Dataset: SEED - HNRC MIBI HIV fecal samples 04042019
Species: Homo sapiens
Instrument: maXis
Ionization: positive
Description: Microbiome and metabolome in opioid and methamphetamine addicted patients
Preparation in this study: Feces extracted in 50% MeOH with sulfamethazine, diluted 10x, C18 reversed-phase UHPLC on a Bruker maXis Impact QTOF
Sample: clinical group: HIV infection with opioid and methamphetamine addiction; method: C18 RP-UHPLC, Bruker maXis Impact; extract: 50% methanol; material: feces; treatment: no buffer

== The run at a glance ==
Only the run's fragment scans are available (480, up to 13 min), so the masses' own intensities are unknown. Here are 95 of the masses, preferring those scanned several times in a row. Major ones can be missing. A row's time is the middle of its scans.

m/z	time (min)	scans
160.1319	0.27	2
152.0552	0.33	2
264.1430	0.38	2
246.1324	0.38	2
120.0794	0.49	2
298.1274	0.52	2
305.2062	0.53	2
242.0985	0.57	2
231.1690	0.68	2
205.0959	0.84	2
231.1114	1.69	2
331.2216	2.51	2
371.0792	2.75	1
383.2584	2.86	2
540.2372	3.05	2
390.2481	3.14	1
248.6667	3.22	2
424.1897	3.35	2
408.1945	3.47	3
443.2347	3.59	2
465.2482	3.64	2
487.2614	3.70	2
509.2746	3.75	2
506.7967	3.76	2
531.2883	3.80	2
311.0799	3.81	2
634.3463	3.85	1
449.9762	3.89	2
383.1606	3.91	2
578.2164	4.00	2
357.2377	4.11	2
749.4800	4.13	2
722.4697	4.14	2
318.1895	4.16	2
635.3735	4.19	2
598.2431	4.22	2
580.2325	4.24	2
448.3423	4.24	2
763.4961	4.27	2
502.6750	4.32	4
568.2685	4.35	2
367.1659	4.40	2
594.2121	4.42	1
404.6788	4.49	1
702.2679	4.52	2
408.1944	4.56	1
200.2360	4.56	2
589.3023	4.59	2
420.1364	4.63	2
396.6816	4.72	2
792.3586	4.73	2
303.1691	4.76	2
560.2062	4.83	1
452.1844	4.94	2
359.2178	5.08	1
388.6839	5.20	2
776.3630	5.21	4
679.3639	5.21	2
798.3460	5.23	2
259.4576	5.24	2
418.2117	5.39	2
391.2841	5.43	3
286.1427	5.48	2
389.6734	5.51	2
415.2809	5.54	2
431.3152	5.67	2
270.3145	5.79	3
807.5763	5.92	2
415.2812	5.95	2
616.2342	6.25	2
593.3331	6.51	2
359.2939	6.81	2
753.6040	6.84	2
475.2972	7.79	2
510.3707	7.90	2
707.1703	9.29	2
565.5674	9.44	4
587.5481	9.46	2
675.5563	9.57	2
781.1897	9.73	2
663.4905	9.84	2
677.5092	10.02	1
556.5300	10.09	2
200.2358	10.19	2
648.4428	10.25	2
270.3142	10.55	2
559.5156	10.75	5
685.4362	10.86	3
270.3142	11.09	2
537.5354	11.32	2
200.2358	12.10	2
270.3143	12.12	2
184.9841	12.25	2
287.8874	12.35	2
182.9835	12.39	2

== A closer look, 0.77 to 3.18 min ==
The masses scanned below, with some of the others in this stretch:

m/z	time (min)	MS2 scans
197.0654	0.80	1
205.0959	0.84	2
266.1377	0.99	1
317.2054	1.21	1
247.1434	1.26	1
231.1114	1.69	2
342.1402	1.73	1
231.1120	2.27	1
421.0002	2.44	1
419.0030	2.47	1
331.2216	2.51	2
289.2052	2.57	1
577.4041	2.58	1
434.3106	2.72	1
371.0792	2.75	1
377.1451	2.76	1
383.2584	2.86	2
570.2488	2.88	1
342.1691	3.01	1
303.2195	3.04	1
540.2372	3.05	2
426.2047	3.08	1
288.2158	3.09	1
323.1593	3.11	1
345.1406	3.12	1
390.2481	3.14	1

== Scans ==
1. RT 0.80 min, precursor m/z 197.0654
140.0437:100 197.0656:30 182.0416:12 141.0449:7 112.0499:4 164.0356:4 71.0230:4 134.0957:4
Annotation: [M+H]+ of C7H8N4O3; best candidate, uncertain: 1,7-dimethyluric acid, Cn1c(=O)[nH]c2[nH]c(=O)n(C)c2c1=O. Confidence 0.59. Class: Imidazopyrimidines.
Annotated peaks: 71.0230 = C2H3N2O+ loss of C5H6N2O2; 112.0499 = C4H6N3O+ loss of C3H3NO2; 140.0437 = C5H6N3O2+ loss of C2H3NO; 197.0656 = C7H9N4O3+ precursor
Ranked candidates for C7H8N4O3 [M+H]+: 1,7-dimethyluric acid, Cn1c(=O)[nH]c2[nH]c(=O)n(C)c2c1=O: 59%; 6,8-dihydroxy-3,7-dimethylpurin-2-one, Cn1c(=O)[nH]c(=O)c2c1[nH]c(=O)n2C: 3%; other: 38%

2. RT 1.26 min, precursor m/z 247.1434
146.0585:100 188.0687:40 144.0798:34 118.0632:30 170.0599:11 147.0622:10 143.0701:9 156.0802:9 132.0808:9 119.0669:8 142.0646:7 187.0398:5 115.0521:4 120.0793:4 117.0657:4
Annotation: The ion is C14H19N2O2+. Confidence 1.00. Class: Carboxylic acids and derivatives.
Annotated peaks: 115.0521 = C9H7+ loss of C5H12N2O2; 117.0657 = C4H9N2O2+ loss of C10H10; 118.0632 = C8H8N+ loss of C6H11NO2; 120.0793 = C8H10N+ loss of C6H9NO2; 132.0808 = C9H10N+ loss of C5H9NO2; 142.0646 = C10H8N+ loss of C4H11NO2; 144.0798 = C10H10N+ loss of C4H9NO2; 146.0585 = C9H8NO+ loss of C5H11NO; 156.0802 = C11H10N+ loss of C3H9NO2; 170.0599 = C11H8NO+; 188.0687 = C11H10NO2+ loss of C3H9N

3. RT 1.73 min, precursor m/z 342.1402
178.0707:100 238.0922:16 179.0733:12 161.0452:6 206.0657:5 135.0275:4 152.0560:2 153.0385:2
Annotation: No formula scored well. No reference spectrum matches.

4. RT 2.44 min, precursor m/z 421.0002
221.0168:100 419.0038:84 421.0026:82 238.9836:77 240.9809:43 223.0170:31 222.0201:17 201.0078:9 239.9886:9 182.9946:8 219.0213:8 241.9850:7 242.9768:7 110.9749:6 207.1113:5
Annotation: [M+Na]+ of C12H19Cl3O8; a weak lead is Sucralose, OCC1OC(OC2(CCl)OC(CCl)C(O)C2O)C(O)C(O)C1Cl or something close to it. The selected precursor is its M+2 isotope peak. Confidence 0.58.

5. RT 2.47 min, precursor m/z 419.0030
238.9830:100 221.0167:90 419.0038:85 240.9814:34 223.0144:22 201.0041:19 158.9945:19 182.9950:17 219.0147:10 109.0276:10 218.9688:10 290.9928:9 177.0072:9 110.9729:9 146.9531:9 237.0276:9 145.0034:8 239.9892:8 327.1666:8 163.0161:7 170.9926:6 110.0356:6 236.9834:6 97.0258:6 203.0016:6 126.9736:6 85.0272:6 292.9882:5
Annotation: Level 3: C12H19Cl3O8 | [M+Na]+ | Sucralose or isomer | O(C1OC(CO)C(Cl)C(O)C1O)C1(CCl)OC(CCl)C(O)C1O. Compound class: Organooxygen compounds.
Annotated peaks: 85.0272 = C4H5O2+; 97.0258 = C3H6NaO2+; 221.0167 = C6H11ClNaO5+ loss of C6H8Cl2O3; 238.9830 = C6H10Cl2NaO4+ loss of C6H9ClO4; 419.0038 = C12H19Cl3NaO8+ precursor

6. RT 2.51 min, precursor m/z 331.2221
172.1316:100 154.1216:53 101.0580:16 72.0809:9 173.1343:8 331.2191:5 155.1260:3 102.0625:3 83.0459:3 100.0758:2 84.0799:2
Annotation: Likely formula C16H30N2O5 ([M+H]+, ion C16H31N2O5+). Confidence 0.96.
Annotated peaks: 72.0809 = C4H10N+; 101.0580 = C5H9O2+; 154.1216 = C9H16NO+ loss of C7H15NO4; 172.1316 = C9H18NO2+ loss of C7H13NO3; 331.2191 = C16H31N2O5+ precursor

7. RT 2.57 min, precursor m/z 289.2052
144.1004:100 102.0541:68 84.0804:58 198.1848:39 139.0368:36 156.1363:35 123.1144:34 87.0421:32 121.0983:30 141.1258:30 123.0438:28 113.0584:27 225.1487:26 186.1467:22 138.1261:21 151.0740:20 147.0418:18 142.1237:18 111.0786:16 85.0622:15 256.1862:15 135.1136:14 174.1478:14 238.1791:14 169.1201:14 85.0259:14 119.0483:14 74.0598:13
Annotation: Small ions: 87.0421 C4H7O2+, 84.0804 C5H10N+, 74.0598 C3H8NO+. Possible markers: 84.0804 (lysine or pipecolate immonium). No formula scored well. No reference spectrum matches.

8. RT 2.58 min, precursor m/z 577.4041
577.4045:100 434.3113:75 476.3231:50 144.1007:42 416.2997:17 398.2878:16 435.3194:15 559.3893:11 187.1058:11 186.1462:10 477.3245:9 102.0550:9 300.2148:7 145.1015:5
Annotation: Losses from the precursor: H2O to 559.3893. Small ions: 102.0550 C4H8NO2+. No formula scored well. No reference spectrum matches.

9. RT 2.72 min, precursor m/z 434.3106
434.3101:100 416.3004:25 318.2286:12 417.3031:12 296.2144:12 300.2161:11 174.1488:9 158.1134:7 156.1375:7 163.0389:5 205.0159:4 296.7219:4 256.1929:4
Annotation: Small ions: 174.1488 C9H20NO2+. No formula scored well. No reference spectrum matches.

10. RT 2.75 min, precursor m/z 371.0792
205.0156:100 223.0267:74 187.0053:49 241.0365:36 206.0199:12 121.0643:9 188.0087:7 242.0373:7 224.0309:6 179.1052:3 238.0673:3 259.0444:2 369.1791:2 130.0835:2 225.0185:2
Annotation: Formula candidates: C16H19O8S+, score 0.41; C17H15N4O4S+, score 0.18. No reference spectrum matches.

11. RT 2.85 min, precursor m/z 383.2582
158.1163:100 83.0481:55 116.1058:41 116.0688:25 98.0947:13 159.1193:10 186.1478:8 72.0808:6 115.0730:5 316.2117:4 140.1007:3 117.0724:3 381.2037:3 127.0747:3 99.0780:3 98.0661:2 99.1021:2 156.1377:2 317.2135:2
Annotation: Small ions: 116.0688 C5H10NO2+, 98.0947 C6H12N+, 72.0808 C4H10N+. No formula scored well. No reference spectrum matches.

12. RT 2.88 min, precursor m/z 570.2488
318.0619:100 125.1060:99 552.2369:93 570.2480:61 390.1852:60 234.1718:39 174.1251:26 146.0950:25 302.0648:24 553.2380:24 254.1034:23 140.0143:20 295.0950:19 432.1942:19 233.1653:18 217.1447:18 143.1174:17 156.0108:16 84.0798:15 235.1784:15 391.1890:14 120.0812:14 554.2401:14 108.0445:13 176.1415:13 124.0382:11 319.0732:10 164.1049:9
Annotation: Losses from the precursor: H2O to 552.2369, C6H12O6 to 390.1852. Small ions: 146.0950 C10H12N+, 143.1174 C7H15N2O+, 125.1060 C7H13N2+, 108.0445 C6H6NO+, 84.0798 C5H10N+. Possible markers: 84.0798 (lysine or pipecolate immonium). No formula scored well. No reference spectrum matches.

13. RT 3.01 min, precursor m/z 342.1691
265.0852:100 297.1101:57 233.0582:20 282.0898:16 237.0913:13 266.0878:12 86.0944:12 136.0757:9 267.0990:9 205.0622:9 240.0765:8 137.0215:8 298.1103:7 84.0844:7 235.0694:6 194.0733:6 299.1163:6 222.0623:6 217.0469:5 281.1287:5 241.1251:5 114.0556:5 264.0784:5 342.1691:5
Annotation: Likely formula C20H24NO4 ([M]+, ion C20H24NO4+). Confidence 0.90. Class: Aporphines.
Annotated peaks: 86.0944 = C5H12N+; 136.0757 = C8H10NO+; 137.0215 = C7H5O3+; 217.0469 = C12H9O4+ loss of C8H15N; 265.0852 = C17H13O3+; 267.0990 = C17H15O3+ loss of C3H9NO; 297.1101 = C18H17O4+ loss of C2H7N; 342.1691 = C20H24NO4+ precursor
Ranked candidates: Magnoflorine, COc1cc2c3c(c1[O-])-c1c(ccc(OC)c1O)CC3[N+](C)(C)CC2 as [M+H]+: 19%; COc1cc2c(cc1O)CC1c3c(cc(O)c(OC)c3-2)CC[N+]1(C)C as [M]+: 4%; CCN1CCc2cc(OC)c(O)c3c2C1Cc1cc(O)c(OC)cc1-3 as [M+H]+: 4%; CCN1CCc2cc(O)c(OC)c3c2C1Cc1cc(O)c(OC)cc1-3 as [M+H]+: 3%; COc1cc2c(cc1O)-c1c(O)c(OC)cc3c1C(C2)[N+](C)(C)CC3 as [M]+ (in silico): 3%; other: 67%

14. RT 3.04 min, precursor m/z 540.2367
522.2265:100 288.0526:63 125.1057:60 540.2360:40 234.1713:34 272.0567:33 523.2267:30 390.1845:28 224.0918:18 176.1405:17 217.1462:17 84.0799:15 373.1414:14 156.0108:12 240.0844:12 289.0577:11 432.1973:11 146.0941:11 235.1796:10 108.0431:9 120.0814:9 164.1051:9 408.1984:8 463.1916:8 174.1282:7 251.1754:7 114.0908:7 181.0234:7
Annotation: Small ions: 84.0799 C5H10N+. Formula candidates: C25H38N3O8S+, score 0.23. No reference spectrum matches.

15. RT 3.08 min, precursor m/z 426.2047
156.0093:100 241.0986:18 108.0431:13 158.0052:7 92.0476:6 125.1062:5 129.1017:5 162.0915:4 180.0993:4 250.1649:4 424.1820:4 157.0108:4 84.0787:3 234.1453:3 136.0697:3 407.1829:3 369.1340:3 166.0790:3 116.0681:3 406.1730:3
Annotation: Small ions: 125.1062 C7H13N2+. Formula candidates: C20H32N3O5S+, score 0.13. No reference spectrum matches.

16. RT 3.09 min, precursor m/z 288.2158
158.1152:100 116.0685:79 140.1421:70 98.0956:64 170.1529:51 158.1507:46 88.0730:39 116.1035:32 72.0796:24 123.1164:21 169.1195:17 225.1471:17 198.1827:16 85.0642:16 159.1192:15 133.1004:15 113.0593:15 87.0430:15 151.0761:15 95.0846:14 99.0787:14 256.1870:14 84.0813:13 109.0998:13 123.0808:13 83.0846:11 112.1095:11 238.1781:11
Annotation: The ion is C15H30NO4+. Confidence 0.98.
Annotated peaks: 72.0796 = C4H10N+; 83.0846 = C6H11+; 84.0813 = C5H10N+; 85.0642 = C5H9O+; 87.0430 = C4H7O2+; 95.0846 = C7H11+ loss of C8H19NO4; 98.0956 = C6H12N+ loss of C9H18O4; 99.0787 = C6H11O+ loss of C9H19NO3; 109.0998 = C8H13+ loss of C7H17NO4; 113.0593 = C6H9O2+ loss of C9H21NO2; 116.0685 = C5H10NO2+ loss of C10H20O2; 123.1164 = C9H15+ loss of C6H15NO4; 133.1004 = C10H13+; 140.1421 = C9H18N+ loss of C6H12O4; 158.1152 = C8H16NO2+ loss of C7H14O2; 169.1195 = C10H17O2+ loss of C5H13NO2; 170.1529 = C10H20NO+ loss of C5H10O3; 198.1827 = C12H24NO+ loss of C3H6O3; 225.1471 = C13H21O3+; 238.1781 = C14H24NO2+; 256.1870 = C14H26NO3+ loss of CH4O

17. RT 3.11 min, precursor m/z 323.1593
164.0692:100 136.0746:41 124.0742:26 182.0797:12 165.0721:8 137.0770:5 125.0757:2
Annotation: The ion is C16H23N2O5+. Confidence 0.98.
Annotated peaks: 124.0742 = C7H10NO+ loss of C9H13NO4; 136.0746 = C8H10NO+ loss of C8H13NO4; 164.0692 = C9H10NO2+ loss of C7H13NO3; 182.0797 = C9H12NO3+ loss of C7H11NO2

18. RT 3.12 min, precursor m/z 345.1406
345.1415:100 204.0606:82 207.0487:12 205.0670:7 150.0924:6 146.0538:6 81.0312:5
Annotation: Best ion formula, uncertain: C18H21N2O5+. A better scan would help confirm this.

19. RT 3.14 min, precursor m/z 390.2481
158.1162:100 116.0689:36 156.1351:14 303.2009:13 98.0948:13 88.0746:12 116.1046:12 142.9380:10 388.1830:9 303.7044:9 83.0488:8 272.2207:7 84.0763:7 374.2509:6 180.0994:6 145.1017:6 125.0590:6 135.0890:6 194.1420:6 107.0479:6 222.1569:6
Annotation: Small ions: 116.0689 C5H10NO2+, 98.0948 C6H12N+, 88.0746 C4H10NO+. Formula candidates: C19H36NO7+, score 0.49. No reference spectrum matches.

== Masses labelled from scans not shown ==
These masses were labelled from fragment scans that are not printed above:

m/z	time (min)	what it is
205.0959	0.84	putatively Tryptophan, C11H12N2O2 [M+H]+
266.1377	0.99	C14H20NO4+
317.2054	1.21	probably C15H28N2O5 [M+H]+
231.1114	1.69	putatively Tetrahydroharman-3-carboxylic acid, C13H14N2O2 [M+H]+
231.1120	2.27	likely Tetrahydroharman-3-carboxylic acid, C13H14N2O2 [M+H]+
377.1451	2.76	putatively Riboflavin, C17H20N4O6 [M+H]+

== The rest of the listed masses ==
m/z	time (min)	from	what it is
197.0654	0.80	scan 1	tentatively 1,7-dimethyluric acid, C7H8N4O3 [M+H]+
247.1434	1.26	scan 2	C14H19N2O2+
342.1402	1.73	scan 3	not assigned
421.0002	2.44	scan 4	perhaps an isotope peak of C12H19Cl3NaO8+
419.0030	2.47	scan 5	tentatively Sucralose or an isomer, C12H19Cl3O8 [M+Na]+
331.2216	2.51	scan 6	probably C16H30N2O5 [M+H]+
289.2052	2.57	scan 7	not assigned
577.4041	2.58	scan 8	not assigned
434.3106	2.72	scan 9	not assigned
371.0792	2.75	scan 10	not assigned
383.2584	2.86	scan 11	not assigned
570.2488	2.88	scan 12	not assigned
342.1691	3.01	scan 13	probably C20H24NO4 [M]+
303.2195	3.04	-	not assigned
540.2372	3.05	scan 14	not assigned
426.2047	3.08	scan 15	not assigned
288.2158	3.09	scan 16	C15H30NO4+
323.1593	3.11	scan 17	C16H23N2O5+
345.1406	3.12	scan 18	tentatively C18H21N2O5+
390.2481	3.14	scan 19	not assigned